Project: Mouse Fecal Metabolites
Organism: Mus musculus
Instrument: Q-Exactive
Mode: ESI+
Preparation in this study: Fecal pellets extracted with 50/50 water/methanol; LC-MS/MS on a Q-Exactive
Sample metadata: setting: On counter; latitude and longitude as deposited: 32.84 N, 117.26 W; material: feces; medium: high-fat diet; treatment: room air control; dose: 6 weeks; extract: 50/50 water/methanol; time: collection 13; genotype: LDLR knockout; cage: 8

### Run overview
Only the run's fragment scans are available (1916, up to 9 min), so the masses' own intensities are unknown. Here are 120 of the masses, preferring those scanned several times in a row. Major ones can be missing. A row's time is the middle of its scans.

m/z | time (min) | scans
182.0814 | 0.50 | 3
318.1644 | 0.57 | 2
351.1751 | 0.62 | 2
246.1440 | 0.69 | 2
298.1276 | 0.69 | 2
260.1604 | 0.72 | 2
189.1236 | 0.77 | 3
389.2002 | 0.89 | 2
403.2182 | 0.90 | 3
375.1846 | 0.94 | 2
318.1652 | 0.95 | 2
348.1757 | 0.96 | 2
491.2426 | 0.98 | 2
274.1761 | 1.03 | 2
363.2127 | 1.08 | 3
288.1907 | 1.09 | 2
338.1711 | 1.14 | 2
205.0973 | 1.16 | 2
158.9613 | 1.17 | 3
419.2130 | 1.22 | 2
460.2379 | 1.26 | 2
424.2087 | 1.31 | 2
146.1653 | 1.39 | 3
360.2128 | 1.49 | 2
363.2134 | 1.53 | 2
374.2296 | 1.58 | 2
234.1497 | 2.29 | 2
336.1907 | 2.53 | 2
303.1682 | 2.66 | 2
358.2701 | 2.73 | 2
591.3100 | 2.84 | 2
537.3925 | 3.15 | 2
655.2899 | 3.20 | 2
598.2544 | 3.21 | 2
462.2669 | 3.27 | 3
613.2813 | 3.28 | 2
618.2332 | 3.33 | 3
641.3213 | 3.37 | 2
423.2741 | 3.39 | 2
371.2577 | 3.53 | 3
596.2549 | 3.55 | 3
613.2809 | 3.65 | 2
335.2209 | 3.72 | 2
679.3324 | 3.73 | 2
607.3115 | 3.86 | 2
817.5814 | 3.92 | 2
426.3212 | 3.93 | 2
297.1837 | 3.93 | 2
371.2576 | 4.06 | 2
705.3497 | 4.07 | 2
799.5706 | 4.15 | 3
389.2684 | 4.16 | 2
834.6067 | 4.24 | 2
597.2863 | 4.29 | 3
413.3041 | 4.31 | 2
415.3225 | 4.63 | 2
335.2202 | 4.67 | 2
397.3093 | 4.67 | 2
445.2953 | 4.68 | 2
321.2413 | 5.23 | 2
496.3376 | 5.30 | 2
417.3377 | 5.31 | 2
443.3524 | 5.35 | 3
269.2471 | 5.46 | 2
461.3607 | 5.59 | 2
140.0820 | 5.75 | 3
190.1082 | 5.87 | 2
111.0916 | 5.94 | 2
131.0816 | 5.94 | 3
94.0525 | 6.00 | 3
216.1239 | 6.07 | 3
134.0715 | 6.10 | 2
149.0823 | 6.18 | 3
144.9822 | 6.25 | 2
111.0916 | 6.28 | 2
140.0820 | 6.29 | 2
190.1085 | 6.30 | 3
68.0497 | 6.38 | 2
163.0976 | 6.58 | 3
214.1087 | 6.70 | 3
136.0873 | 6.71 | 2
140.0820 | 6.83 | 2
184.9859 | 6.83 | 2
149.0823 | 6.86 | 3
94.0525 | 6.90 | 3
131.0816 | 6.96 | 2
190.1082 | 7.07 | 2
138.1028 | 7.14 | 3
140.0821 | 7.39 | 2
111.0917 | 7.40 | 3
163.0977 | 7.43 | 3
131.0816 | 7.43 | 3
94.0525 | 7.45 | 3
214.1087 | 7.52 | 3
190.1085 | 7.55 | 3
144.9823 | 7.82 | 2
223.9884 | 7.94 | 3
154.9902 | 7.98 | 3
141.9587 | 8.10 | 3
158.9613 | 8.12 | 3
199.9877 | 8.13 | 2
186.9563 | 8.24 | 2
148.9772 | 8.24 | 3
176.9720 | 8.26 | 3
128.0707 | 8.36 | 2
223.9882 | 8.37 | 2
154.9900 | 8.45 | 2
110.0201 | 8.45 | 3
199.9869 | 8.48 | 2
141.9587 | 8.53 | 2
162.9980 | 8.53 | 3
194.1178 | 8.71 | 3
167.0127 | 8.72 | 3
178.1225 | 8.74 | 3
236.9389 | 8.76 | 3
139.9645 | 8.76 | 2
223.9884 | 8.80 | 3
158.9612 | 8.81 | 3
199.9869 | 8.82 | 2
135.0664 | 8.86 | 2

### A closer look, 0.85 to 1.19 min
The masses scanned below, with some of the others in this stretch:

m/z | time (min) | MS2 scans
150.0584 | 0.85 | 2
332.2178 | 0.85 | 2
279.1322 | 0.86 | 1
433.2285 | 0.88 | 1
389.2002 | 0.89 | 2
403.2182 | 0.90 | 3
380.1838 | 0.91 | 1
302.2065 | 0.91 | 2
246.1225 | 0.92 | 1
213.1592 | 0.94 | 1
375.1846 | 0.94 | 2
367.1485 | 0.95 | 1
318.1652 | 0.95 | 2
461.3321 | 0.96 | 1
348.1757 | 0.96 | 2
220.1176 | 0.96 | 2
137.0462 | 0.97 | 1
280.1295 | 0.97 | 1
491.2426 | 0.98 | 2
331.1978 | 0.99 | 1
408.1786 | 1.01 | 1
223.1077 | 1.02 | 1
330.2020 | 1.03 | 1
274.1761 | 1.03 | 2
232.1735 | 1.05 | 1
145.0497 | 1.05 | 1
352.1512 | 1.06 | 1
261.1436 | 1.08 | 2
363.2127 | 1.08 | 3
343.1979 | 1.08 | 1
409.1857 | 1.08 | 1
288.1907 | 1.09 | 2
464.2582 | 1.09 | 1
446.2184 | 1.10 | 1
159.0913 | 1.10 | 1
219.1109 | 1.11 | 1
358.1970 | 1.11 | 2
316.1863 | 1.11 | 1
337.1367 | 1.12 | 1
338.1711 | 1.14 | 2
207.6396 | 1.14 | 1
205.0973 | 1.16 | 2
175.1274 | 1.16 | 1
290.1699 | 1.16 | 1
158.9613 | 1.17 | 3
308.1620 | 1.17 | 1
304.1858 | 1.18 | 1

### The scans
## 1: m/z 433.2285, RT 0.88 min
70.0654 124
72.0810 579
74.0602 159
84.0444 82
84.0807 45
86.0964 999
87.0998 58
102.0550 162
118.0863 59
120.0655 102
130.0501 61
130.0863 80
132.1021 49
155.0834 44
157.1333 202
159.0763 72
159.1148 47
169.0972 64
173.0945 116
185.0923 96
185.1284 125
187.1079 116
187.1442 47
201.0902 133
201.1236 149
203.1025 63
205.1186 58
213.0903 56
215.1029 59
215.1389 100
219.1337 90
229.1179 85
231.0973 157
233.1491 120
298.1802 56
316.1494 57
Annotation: C18H33N4O8+; most likely C18H32N4O8 as [M+H]+. No structure assigned. Estimated probability 0.97.
Assigned peaks: m/z 70.0654 C4H8N+; m/z 72.0810 C4H10N+; m/z 74.0602 C3H8NO+; m/z 84.0444 C4H6NO+; m/z 84.0807 C5H10N+; m/z 86.0964 C5H12N+; m/z 102.0550 C4H8NO2+; m/z 118.0863 C5H12NO2+; m/z 120.0655 C4H10NO3+; m/z 130.0501 C5H8NO3+; m/z 130.0863 C6H12NO2+; m/z 132.1021 C6H14NO2+; m/z 157.1333 C8H17N2O+; m/z 159.0763 C6H11N2O3+; m/z 169.0972 C8H13N2O2+; m/z 173.0945 C10H11N3+•; m/z 185.0923 C8H13N2O3+; m/z 185.1284 C9H17N2O2+; m/z 187.1079 C8H15N2O3+; m/z 187.1442 C9H19N2O2+; m/z 201.0902 C13H13O2+; m/z 201.1236 C9H17N2O3+; m/z 203.1025 C8H15N2O4+; m/z 205.1186 C8H17N2O4+; m/z 213.0903 C14H13O2+; m/z 215.1029 C9H15N2O4+; m/z 215.1389 C10H19N2O3+; m/z 219.1337 C9H19N2O4+; m/z 229.1179 C10H17N2O4+; m/z 231.0973 C9H15N2O5+; m/z 233.1491 C10H21N2O4+; m/z 316.1494 C13H22N3O6+ (C5H11NO2 lost)

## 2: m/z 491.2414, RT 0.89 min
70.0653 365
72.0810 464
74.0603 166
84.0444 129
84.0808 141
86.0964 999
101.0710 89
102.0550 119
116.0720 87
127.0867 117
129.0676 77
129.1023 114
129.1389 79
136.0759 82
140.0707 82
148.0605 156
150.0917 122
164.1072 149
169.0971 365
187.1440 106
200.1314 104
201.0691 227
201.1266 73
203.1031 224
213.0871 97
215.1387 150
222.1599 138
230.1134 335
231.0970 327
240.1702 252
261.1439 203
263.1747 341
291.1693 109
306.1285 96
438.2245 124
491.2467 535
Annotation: Fragments with one fitting formula: 129.1389 C7H17N2+, 102.0550 C4H8NO2+, 101.0710 C4H9N2O+, 86.0964 C5H12N+, 84.0808 C5H10N+, 84.0444 C4H6NO+, 74.0603 C3H8NO+, 72.0810 C4H10N+, 70.0653 C4H8N+. Commonly read as 86.0964 (leucine or isoleucine immonium), 70.0653 (proline immonium), though other structures fit. No formula scored well. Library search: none.

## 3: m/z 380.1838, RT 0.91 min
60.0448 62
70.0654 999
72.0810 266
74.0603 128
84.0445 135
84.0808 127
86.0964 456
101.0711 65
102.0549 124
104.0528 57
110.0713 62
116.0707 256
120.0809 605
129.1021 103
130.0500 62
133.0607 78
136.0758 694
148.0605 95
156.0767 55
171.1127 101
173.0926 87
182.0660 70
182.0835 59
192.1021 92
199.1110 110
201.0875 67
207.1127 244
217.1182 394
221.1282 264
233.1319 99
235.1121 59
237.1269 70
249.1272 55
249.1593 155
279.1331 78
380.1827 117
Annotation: C18H26N3O6+; most likely C18H25N3O6 as [M+H]+. No structure assigned. Estimated probability 0.95.
Ranked candidates for C18H25N3O6 [M+H]+: Tyr-Thr-Pro, CC(O)C(NC(=O)C(N)Cc1ccc(O)cc1)C(=O)N1CCCC1C(=O)O, p=16%; Thr-Tyr-Pro, CC(O)C(N)C(=O)NC(Cc1ccc(O)cc1)C(=O)N1CCCC1C(=O)O, p=6%; not listed, p=78%
Assigned peaks: m/z 60.0448 C2H6NO+; m/z 70.0654 C4H8N+; m/z 72.0810 C4H10N+; m/z 74.0603 C3H8NO+; m/z 84.0445 C4H6NO+; m/z 84.0808 C5H10N+; m/z 86.0964 C5H12N+; m/z 101.0711 C4H9N2O+; m/z 102.0549 C4H8NO2+; m/z 110.0713 C5H8N3+; m/z 116.0707 C5H10NO2+; m/z 120.0809 C8H10N+; m/z 129.1021 C6H13N2O+; m/z 130.0500 C5H8NO3+; m/z 133.0607 C4H9N2O3+; m/z 136.0758 C8H10NO+; m/z 148.0605 C5H10NO4+; m/z 156.0767 C6H10N3O2+; m/z 171.1127 C8H15N2O2+; m/z 173.0926 C7H13N2O3+; m/z 182.0660 C5H12NO6+ (C13H14N2 lost); m/z 192.1021 C11H14NO2+ (C7H12N2O4 lost); m/z 199.1110 C14H15O+ (C4H11N3O5 lost); m/z 201.0875 C8H13N2O4+ (C10H13NO2 lost); m/z 207.1127 C11H15N2O2+ (C7H11NO4 lost); m/z 217.1182 C9H17N2O4+ (C9H9NO2 lost); m/z 221.1282 C12H17N2O2+ (C6H9NO4 lost); m/z 235.1121 C17H15O+; m/z 237.1269 C17H17O+; m/z 249.1593 C14H21N2O2+ (C4H5NO4 lost); m/z 279.1331 C14H19N2O4+ (C4H7NO2 lost); m/z 380.1827 C18H26N3O6+ (precursor)

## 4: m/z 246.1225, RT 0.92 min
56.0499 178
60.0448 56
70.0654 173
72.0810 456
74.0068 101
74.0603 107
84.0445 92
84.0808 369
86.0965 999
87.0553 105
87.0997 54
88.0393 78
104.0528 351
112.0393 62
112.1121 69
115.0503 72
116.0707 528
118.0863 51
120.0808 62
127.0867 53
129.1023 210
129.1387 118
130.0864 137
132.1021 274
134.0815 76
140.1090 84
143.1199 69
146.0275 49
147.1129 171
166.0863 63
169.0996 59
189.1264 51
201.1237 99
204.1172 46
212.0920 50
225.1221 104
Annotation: Fragments with one fitting formula: 120.0808 C8H10N+, 118.0863 C5H12NO2+, 116.0707 C5H10NO2+, 112.1121 C7H14N+, 112.0393 C5H6NO2+, 88.0393 C3H6NO2+, 87.0553 C3H7N2O+, 86.0965 C5H12N+, 84.0808 C5H10N+, 84.0445 C4H6NO+, 74.0603 C3H8NO+, 72.0810 C4H10N+, 70.0654 C4H8N+, 60.0448 C2H6NO+, 56.0499 C3H6N+. Commonly read as 86.0965 (leucine or isoleucine immonium), 84.0808 (lysine or pipecolate immonium), 70.0654 (proline immonium), though other structures fit. No formula scored well. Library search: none.

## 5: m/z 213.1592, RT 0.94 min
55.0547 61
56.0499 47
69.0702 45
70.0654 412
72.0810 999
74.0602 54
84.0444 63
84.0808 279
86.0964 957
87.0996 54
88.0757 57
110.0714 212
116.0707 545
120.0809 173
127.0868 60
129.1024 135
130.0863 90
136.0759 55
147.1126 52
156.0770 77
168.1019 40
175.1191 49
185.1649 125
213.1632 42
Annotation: Ion formula C11H21N2O2+; adduct and structure open. Estimated probability 1.00.
Assigned peaks: m/z 55.0547 C4H7+ (C7H14N2O2 lost); m/z 56.0499 C3H6N+ (C8H15NO2 lost); m/z 69.0702 C5H9+ (C6H12N2O2 lost); m/z 70.0654 C4H8N+ (C7H13NO2 lost); m/z 72.0810 C4H10N+ (C7H11NO2 lost); m/z 74.0602 C3H8NO+ (C8H13NO lost); m/z 84.0444 C4H6NO+ (C7H15NO lost); m/z 84.0808 C5H10N+ (C6H11NO2 lost); m/z 86.0964 C5H12N+ (C6H9NO2 lost); m/z 88.0757 C4H10NO+ (C7H11NO lost); m/z 116.0707 C5H10NO2+ (C6H11N lost); m/z 120.0809 C8H10N+; m/z 127.0868 C6H11N2O+ (C5H10O lost); m/z 129.1024 C6H13N2O+ (C5H8O lost); m/z 130.0863 C6H12NO2+ (C5H9N lost); m/z 136.0759 C8H10NO+; m/z 147.1126 C6H15N2O2+ (C5H6 lost); m/z 168.1019 C9H14NO2+ (C2H7N lost); m/z 185.1649 C10H21N2O+ (CO lost)

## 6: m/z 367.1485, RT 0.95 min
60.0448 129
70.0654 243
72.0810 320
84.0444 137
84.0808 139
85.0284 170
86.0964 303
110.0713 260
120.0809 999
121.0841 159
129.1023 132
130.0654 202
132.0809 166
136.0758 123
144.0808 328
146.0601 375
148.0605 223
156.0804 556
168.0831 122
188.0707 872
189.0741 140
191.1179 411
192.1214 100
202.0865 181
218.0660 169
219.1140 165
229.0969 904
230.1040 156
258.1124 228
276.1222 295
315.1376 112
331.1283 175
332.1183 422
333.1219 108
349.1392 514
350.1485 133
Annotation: C17H23N2O7+; most likely C17H22N2O7 as [M+H]+. No structure assigned. Estimated probability 0.98.
Ranked candidates for C17H22N2O7 [M+H]+: 1-beta-D-Glucopyranosyl-L-tryptophan, NC(Cc1cn(C2OC(CO)C(O)C(O)C2O)c2ccccc12)C(=O)O, p=9%; Tryptophan 2-C-mannoside, NC(Cc1c(C2OC(CO)C(O)C(O)C2O)[nH]c2ccccc12)C(=O)O, p=6%; not listed, p=85%
Assigned peaks: m/z 60.0448 C2H6NO+; m/z 70.0654 C4H8N+; m/z 72.0810 C4H10N+; m/z 84.0444 C4H6NO+; m/z 84.0808 C5H10N+; m/z 85.0284 C4H5O2+; m/z 86.0964 C5H12N+; m/z 120.0809 C8H10N+; m/z 129.1023 C6H13N2O+; m/z 130.0654 C9H8N+; m/z 132.0809 C9H10N+; m/z 136.0758 C8H10NO+; m/z 144.0808 C10H10N+; m/z 146.0601 C9H8NO+; m/z 148.0605 C5H10NO4+; m/z 156.0804 C11H10N+; m/z 188.0707 C11H10NO2+ (C6H13NO5 lost); m/z 191.1179 C11H15N2O+ (C6H8O6 lost); m/z 202.0865 C12H12NO2+ (C5H11NO5 lost); m/z 218.0660 C8H12NO6+ (C9H11NO lost); m/z 219.1140 C12H15N2O2+ (C5H8O5 lost); m/z 229.0969 C13H13N2O2+ (C4H10O5 lost); m/z 230.1040 C13H14N2O2+•; m/z 258.1124 C15H16NO3+ (C2H7NO4 lost); m/z 276.1222 C15H18NO4+ (C2H5NO3 lost); m/z 331.1283 C17H19N2O5+ (2 H2O lost); m/z 349.1392 C17H21N2O6+ (H2O lost); m/z 350.1485 C17H22N2O6+•

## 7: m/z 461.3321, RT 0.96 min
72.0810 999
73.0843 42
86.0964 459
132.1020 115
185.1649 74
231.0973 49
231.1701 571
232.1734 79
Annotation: Ion formula C22H45N4O6+; adduct and structure open. Estimated probability 0.98.
Assigned peaks: m/z 72.0810 C4H10N+; m/z 86.0964 C5H12N+; m/z 132.1020 C6H14NO2+; m/z 185.1649 C10H21N2O+; m/z 231.0973 C9H15N2O5+; m/z 231.1701 C11H23N2O3+

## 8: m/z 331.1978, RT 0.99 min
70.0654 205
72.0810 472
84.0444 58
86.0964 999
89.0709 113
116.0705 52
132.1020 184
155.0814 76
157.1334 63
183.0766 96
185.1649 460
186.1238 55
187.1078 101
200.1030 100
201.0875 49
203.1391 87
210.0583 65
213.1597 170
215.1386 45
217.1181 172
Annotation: C14H27N4O5+; most likely C14H26N4O5 as [M+H]+. No structure assigned. Estimated probability 0.93.
Ranked candidates for C14H26N4O5 [M+H]+: Gln-Ala-Ile, CCC(C)C(NC(=O)C(C)NC(=O)C(N)CCC(N)=O)C(=O)O, p=6%; Gln-Ala-Leu, CC(C)CC(NC(=O)C(C)NC(=O)C(N)CCC(N)=O)C(=O)O, p=5%; not listed, p=89%
Assigned peaks: m/z 70.0654 C4H8N+; m/z 72.0810 C4H10N+; m/z 84.0444 C4H6NO+; m/z 86.0964 C5H12N+; m/z 89.0709 C3H9N2O+; m/z 116.0705 C5H10NO2+; m/z 132.1020 C6H14NO2+ (C8H13N3O3 lost); m/z 155.0814 C7H11N2O2+ (C7H16N2O3 lost); m/z 157.1334 C8H17N2O+ (C6H10N2O4 lost); m/z 183.0766 C8H11N2O3+ (C6H16N2O2 lost); m/z 185.1649 C10H21N2O+ (C4H6N2O4 lost); m/z 186.1238 C8H16N3O2+ (C6H11NO3 lost); m/z 187.1078 C8H15N2O3+ (C6H12N2O2 lost); m/z 200.1030 C8H14N3O3+ (C6H13NO2 lost); m/z 201.0875 C8H13N2O4+ (C6H14N2O lost); m/z 203.1391 C9H19N2O3+ (C5H8N2O2 lost); m/z 213.1597 C11H21N2O2+ (C3H6N2O3 lost); m/z 215.1386 C10H19N2O3+ (C4H8N2O2 lost); m/z 217.1181 C9H17N2O4+ (C5H10N2O lost)

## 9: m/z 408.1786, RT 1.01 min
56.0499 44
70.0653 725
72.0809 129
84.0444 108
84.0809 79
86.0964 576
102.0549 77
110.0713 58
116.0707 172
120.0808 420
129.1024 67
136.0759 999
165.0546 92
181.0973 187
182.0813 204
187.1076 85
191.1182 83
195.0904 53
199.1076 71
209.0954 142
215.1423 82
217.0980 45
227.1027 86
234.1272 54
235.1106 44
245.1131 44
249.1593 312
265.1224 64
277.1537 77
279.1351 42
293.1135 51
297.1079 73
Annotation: Formula only (level 4): C17H22FN7O4, [M+H]+.
Assigned peaks: m/z 56.0499 C3H6N+; m/z 70.0653 C4H8N+; m/z 72.0809 C4H10N+; m/z 84.0444 C4H6NO+; m/z 84.0809 C5H10N+; m/z 86.0964 C5H12N+; m/z 102.0549 C4H8NO2+; m/z 116.0707 C5H10NO2+; m/z 129.1024 C6H13N2O+; m/z 165.0546 C9H9O3+; m/z 187.1076 C8H15N2O3+; m/z 245.1131 C11H13N6O+ (C6H10FNO3 lost); m/z 293.1135 C15H13N6O+; m/z 297.1079 C14H13N6O2+

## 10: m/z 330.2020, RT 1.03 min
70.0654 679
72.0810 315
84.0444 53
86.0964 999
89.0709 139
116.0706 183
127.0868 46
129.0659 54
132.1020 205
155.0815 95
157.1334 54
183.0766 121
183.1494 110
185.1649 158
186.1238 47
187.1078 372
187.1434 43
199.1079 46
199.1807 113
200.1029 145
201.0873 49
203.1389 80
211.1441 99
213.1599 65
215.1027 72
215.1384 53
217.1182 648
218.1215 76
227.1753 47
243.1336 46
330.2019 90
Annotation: C15H28N3O5+; most likely C15H27N3O5 as [M+H]+. No structure assigned. Estimated probability 0.99.
Ranked candidates for C15H27N3O5 [M+H]+: Ile-Pro-Thr, CCC(C)C(N)C(=O)N1CCCC1C(=O)NC(C(=O)O)C(C)O, p=10%; Leu-Pro-Thr, CC(C)CC(N)C(=O)N1CCCC1C(=O)NC(C(=O)O)C(C)O, p=6%; not listed, p=84%
Assigned peaks: m/z 70.0654 C4H8N+; m/z 72.0810 C4H10N+; m/z 84.0444 C4H6NO+; m/z 86.0964 C5H12N+; m/z 89.0709 C3H9N2O+; m/z 116.0706 C5H10NO2+; m/z 127.0868 C6H11N2O+; m/z 129.0659 C5H9N2O2+; m/z 132.1020 C6H14NO2+ (C9H14N2O3 lost); m/z 155.0815 C7H11N2O2+ (C8H17NO3 lost); m/z 157.1334 C8H17N2O+ (C7H11NO4 lost); m/z 183.0766 C8H11N2O3+ (C7H17NO2 lost); m/z 183.1494 C10H19N2O+ (C5H9NO4 lost); m/z 185.1649 C10H21N2O+ (C5H7NO4 lost); m/z 186.1238 C8H16N3O2+ (C7H12O3 lost); m/z 187.1078 C8H15N2O3+ (C7H13NO2 lost); m/z 187.1434 C9H19N2O2+ (C6H9NO3 lost); m/z 199.1079 C9H15N2O3+ (C6H13NO2 lost); m/z 199.1807 C11H23N2O+ (C4H5NO4 lost); m/z 200.1029 C8H14N3O3+ (C7H14O2 lost); m/z 201.0873 C8H13N2O4+ (C7H15NO lost); m/z 203.1389 C9H19N2O3+ (C6H9NO2 lost); m/z 211.1441 C11H19N2O2+ (C4H9NO3 lost); m/z 213.1599 C11H21N2O2+ (C4H7NO3 lost); m/z 215.1027 C9H15N2O4+ (C6H13NO lost); m/z 215.1384 C10H19N2O3+ (C5H9NO2 lost); m/z 217.1182 C9H17N2O4+ (C6H11NO lost); m/z 227.1753 C12H23N2O2+ (C3H5NO3 lost); m/z 243.1336 C11H19N2O4+ (C4H9NO lost); m/z 330.2019 C15H28N3O5+ (precursor)

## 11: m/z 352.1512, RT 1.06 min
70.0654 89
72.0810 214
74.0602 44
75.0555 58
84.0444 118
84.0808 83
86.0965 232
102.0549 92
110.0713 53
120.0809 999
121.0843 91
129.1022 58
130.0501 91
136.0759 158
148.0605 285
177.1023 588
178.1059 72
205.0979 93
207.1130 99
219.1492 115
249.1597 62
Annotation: C16H22N3O6+; most likely C16H21N3O6 as [M+H]+. No structure assigned. Estimated probability 0.98.
Ranked candidates for C16H21N3O6 [M+H]+: Gly-Phe-Glu, NCC(=O)NC(Cc1ccccc1)C(=O)NC(CCC(=O)O)C(=O)O, p=6%; Phe-Gly-Glu, NC(Cc1ccccc1)C(=O)NCC(=O)NC(CCC(=O)O)C(=O)O, p=5%; not listed, p=89%
Assigned peaks: m/z 70.0654 C4H8N+; m/z 72.0810 C4H10N+; m/z 74.0602 C3H8NO+; m/z 75.0555 C2H7N2O+; m/z 84.0444 C4H6NO+; m/z 84.0808 C5H10N+; m/z 86.0965 C5H12N+; m/z 102.0549 C4H8NO2+; m/z 110.0713 C5H8N3+; m/z 120.0809 C8H10N+; m/z 129.1022 C6H13N2O+; m/z 130.0501 C5H8NO3+; m/z 136.0759 C8H10NO+; m/z 148.0605 C5H10NO4+; m/z 177.1023 C10H13N2O+ (C6H9NO5 lost); m/z 205.0979 C11H13N2O2+ (C5H9NO4 lost); m/z 207.1130 C11H15N2O2+ (C5H7NO4 lost); m/z 219.1492 C13H19N2O+ (C3H3NO5 lost); m/z 249.1597 C14H21N2O2+ (C2HNO4 lost)

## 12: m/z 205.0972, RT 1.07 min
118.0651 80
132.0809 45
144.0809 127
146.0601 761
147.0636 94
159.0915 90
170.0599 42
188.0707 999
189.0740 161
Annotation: Neutral formula C11H12N2O2 ([M+H]+); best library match Tryptophan, SMILES NC(Cc1c[nH]c2ccccc12)C(=O)O. The isomer O=C(O)CNCc1c[nH]c2ccccc12 fits about as well.
Assigned peaks: m/z 118.0651 C8H8N+ (C3H5NO2 lost); m/z 132.0809 C9H10N+ (C2H3NO2 lost); m/z 144.0809 C10H10N+ (CH3NO2 lost); m/z 146.0601 C9H8NO+ (C2H5NO lost); m/z 159.0915 C10H11N2+ (CH2O2 lost); m/z 170.0599 C11H8NO+ (H2O + NH3 lost); m/z 188.0707 C11H10NO2+ (NH3 lost)

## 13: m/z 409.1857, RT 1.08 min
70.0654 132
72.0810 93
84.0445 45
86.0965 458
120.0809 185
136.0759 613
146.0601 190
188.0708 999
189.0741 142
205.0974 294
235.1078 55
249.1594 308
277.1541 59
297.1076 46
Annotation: Comes out with scan 12, and together they fit one molecule, C11H12N2O2, as [M+H]+ there and [2M+H]+ here. So this ion is probably C22H25N4O4+.
Assigned peaks: m/z 70.0654 C4H8N+; m/z 72.0810 C4H10N+; m/z 84.0445 C4H6NO+; m/z 86.0965 C5H12N+; m/z 120.0809 C8H10N+; m/z 136.0759 C8H10NO+; m/z 146.0601 C9H8NO+; m/z 188.0708 C11H10NO2+; m/z 205.0974 C11H13N2O2+; m/z 235.1078 C12H15N2O3+ (C10H10N2O lost); m/z 249.1594 C14H21N2O2+ (C8H4N2O2 lost); m/z 277.1541 C15H21N2O3+ (C7H4N2O lost)

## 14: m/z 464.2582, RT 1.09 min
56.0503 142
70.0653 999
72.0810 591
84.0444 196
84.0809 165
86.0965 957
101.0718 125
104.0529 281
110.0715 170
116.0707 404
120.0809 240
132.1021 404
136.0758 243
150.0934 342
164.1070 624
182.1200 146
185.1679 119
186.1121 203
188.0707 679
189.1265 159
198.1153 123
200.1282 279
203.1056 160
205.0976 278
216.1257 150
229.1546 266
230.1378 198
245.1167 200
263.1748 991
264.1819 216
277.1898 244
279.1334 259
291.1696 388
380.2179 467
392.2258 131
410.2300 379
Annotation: Fragments with one fitting formula: 120.0809 C8H10N+, 116.0707 C5H10NO2+, 101.0718 C4H9N2O+, 86.0965 C5H12N+, 84.0809 C5H10N+, 84.0444 C4H6NO+, 72.0810 C4H10N+, 70.0653 C4H8N+, 56.0503 C3H6N+. Commonly read as 120.0809 (phenylalanine immonium), 86.0965 (leucine or isoleucine immonium), 84.0809 (lysine or pipecolate immonium), though other structures fit. Ranked ion formulas (unconfirmed): C24H38N3O4S+ 0.14. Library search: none.

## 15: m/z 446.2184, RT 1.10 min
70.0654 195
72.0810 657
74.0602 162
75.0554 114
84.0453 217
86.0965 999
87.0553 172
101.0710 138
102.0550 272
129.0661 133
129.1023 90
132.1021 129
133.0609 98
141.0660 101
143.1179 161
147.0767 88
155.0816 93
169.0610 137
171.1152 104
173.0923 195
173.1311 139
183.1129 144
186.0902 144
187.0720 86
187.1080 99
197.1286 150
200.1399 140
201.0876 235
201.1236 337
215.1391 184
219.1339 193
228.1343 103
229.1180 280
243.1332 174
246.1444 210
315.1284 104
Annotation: Fragments with one fitting formula: 102.0550 C4H8NO2+, 101.0710 C4H9N2O+, 87.0553 C3H7N2O+, 86.0965 C5H12N+, 84.0453 C4H6NO+, 75.0554 C2H7N2O+, 74.0602 C3H8NO+, 72.0810 C4H10N+, 70.0654 C4H8N+. Commonly read as 86.0965 (leucine or isoleucine immonium), 84.0453 (glutamate or glutamine fragment), 70.0654 (proline immonium), though other structures fit. No formula scored well. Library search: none.

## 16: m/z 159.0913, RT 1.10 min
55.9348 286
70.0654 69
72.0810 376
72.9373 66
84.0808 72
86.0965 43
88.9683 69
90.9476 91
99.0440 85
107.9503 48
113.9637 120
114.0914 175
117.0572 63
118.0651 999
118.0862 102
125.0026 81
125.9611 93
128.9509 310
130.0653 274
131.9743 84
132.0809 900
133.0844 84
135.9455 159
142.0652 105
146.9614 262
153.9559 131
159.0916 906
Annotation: Ion formula C10H11N2+; adduct and structure open. Estimated probability 0.98.
Assigned peaks: m/z 70.0654 C4H8N+ (C6H3N lost); m/z 118.0651 C8H8N+ (C2H3N lost); m/z 130.0653 C9H8N+ (CH3N lost); m/z 132.0809 C9H10N+ (HCN lost); m/z 142.0652 C10H8N+ (NH3 lost); m/z 159.0916 C10H11N2+ (precursor)

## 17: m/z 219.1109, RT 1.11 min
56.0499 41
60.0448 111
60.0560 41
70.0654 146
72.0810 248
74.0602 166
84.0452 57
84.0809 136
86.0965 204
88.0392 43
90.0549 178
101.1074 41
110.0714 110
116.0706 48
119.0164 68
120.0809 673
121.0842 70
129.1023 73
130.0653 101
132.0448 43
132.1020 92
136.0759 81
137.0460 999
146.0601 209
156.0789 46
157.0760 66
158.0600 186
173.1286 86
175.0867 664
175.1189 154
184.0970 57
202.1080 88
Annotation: Best ion formula, uncertain: C12H15N2O2+. The call may need more than this one scan. Estimated probability 0.66.
Ranked candidates for C12H14N2O2 [M+H]+: Cyclo(L-Phe-Ala), CC1NC(=O)C(Cc2ccccc2)NC1=O, p=18%; CC(N)C1=NC(Cc2ccccc2)C(=O)O1 (in silico), p=3%; not listed, p=79%
Assigned peaks: m/z 56.0499 C3H6N+ (C9H9NO2 lost); m/z 60.0448 C2H6NO+ (C10H9NO lost); m/z 70.0654 C4H8N+ (C8H7NO2 lost); m/z 72.0810 C4H10N+ (C8H5NO2 lost); m/z 74.0602 C3H8NO+ (C9H7NO lost); m/z 84.0452 C4H6NO+ (C8H9NO lost); m/z 84.0809 C5H10N+ (C7H5NO2 lost); m/z 88.0392 C3H6NO2+ (C9H9N lost); m/z 90.0549 C3H8NO2+ (C9H7N lost); m/z 116.0706 C5H10NO2+ (C7H5N lost); m/z 120.0809 C8H10N+ (C4H5NO2 lost); m/z 130.0653 C9H8N+ (C3H7NO2 lost); m/z 132.0448 C8H6NO+ (C4H9NO lost); m/z 136.0759 C8H10NO+ (C4H5NO lost); m/z 146.0601 C9H8NO+ (C3H7NO lost); m/z 157.0760 C10H9N2+ (C2H6O2 lost); m/z 158.0600 C10H8NO+ (C2H7NO lost); m/z 175.0867 C10H11N2O+ (C2H4O lost)

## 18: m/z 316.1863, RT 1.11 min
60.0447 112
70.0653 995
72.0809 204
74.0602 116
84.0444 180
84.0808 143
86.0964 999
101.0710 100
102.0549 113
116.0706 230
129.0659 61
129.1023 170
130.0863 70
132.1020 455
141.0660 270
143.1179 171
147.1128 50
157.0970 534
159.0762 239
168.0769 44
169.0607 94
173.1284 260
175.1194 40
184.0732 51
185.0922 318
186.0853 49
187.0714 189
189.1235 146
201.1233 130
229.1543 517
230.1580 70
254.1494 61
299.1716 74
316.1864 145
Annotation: C14H26N3O5+; most likely C14H25N3O5 as [M+H]+. No structure assigned. Estimated probability 1.00.
Ranked candidates for C14H25N3O5 [M+H]+: Ser-Pro-Leu, CC(C)CC(NC(=O)C1CCCN1C(=O)C(N)CO)C(=O)O, p=12%; Ser-Pro-Ile, CCC(C)C(NC(=O)C1CCCN1C(=O)C(N)CO)C(=O)O, p=6%; not listed, p=82%
Assigned peaks: m/z 60.0447 C2H6NO+; m/z 70.0653 C4H8N+; m/z 72.0809 C4H10N+; m/z 74.0602 C3H8NO+; m/z 84.0444 C4H6NO+; m/z 84.0808 C5H10N+; m/z 86.0964 C5H12N+; m/z 101.0710 C4H9N2O+; m/z 102.0549 C4H8NO2+; m/z 116.0706 C5H10NO2+; m/z 129.0659 C5H9N2O2+ (C9H17NO3 lost); m/z 129.1023 C6H13N2O+ (C8H13NO4 lost); m/z 130.0863 C6H12NO2+ (C8H14N2O3 lost); m/z 132.1020 C6H14NO2+ (C8H12N2O3 lost); m/z 141.0660 C6H9N2O2+ (C8H17NO3 lost); m/z 143.1179 C7H15N2O+ (C7H11NO4 lost); m/z 147.1128 C6H15N2O2+ (C8H11NO3 lost); m/z 157.0970 C7H13N2O2+ (C7H13NO3 lost); m/z 159.0762 C6H11N2O3+ (C8H15NO2 lost); m/z 168.0769 C7H10N3O2+ (C7H16O3 lost); m/z 169.0607 C7H9N2O3+ (C7H17NO2 lost); m/z 173.1284 C8H17N2O2+ (C6H9NO3 lost); m/z 185.0922 C8H13N2O3+ (C6H13NO2 lost); m/z 187.0714 C7H11N2O4+ (C7H15NO lost); m/z 189.1235 C8H17N2O3+ (C6H9NO2 lost); m/z 201.1233 C9H17N2O3+ (C5H9NO2 lost); m/z 229.1543 C11H21N2O3+ (C3H5NO2 lost); m/z 254.1494 C12H20N3O3+ (C2H6O2 lost); m/z 316.1864 C14H26N3O5+ (precursor)

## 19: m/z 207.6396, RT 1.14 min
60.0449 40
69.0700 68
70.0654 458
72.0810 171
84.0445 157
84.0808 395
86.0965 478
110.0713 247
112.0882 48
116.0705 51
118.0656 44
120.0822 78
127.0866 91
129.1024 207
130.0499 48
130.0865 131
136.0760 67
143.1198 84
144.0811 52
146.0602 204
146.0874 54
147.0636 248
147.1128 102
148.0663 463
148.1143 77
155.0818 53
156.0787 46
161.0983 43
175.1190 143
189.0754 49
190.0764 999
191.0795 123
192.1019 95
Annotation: No formula scored well. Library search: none.

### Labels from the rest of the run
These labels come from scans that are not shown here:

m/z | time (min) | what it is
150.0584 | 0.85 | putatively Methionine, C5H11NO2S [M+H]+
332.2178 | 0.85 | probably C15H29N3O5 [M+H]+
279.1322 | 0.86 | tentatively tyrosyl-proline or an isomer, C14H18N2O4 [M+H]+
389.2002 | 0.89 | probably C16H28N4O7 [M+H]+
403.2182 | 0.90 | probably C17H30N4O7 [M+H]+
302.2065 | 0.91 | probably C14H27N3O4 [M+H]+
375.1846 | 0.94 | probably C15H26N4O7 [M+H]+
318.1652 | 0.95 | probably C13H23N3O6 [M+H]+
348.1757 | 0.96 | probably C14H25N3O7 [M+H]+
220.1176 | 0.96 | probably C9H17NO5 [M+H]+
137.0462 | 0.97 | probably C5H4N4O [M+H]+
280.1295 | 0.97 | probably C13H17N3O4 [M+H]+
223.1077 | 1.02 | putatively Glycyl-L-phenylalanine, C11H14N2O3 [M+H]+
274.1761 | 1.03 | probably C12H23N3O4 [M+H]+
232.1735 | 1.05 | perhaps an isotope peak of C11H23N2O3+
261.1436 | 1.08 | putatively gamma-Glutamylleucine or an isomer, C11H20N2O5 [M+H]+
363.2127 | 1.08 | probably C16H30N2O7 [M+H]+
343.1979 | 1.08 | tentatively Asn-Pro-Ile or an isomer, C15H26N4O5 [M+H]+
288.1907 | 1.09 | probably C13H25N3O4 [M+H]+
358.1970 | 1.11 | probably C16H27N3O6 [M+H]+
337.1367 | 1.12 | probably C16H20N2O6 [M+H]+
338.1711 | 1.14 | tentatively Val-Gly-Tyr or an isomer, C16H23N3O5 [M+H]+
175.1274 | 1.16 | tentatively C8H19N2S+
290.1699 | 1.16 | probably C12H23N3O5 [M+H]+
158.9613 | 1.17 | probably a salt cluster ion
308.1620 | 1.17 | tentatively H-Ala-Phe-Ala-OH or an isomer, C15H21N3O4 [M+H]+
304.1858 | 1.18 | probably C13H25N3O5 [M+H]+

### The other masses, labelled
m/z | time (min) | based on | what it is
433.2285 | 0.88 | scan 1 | probably C18H32N4O8 [M+H]+
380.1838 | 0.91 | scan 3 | probably C18H25N3O6 [M+H]+
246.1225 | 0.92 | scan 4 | not assigned
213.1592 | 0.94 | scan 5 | C11H21N2O2+
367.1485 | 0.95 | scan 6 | probably C17H22N2O7 [M+H]+
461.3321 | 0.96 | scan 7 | C22H45N4O6+
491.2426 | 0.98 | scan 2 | not assigned
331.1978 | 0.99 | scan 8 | probably C14H26N4O5 [M+H]+
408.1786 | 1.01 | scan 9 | probably C17H22FN7O4 [M+H]+
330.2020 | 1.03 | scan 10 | probably C15H27N3O5 [M+H]+
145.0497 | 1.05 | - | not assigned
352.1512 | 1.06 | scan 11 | probably C16H21N3O6 [M+H]+
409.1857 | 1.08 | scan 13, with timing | probably [2M+H]+ of the molecule that gives 205.0973 (putatively Tryptophan or an isomer)
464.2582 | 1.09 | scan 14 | not assigned
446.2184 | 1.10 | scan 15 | not assigned
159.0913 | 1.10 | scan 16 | C10H11N2+
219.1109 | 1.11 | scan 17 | tentatively C12H15N2O2+
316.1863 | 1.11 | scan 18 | probably C14H25N3O5 [M+H]+
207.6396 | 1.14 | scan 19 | not assigned
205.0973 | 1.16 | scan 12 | putatively Tryptophan or an isomer, C11H12N2O2 [M+H]+

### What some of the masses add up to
- At 1.16 min, 2 masses probably come from one molecule, putatively Tryptophan or an isomer (C11H12N2O2): 205.0973 [M+H]+ and 409.1857 [2M+H]+.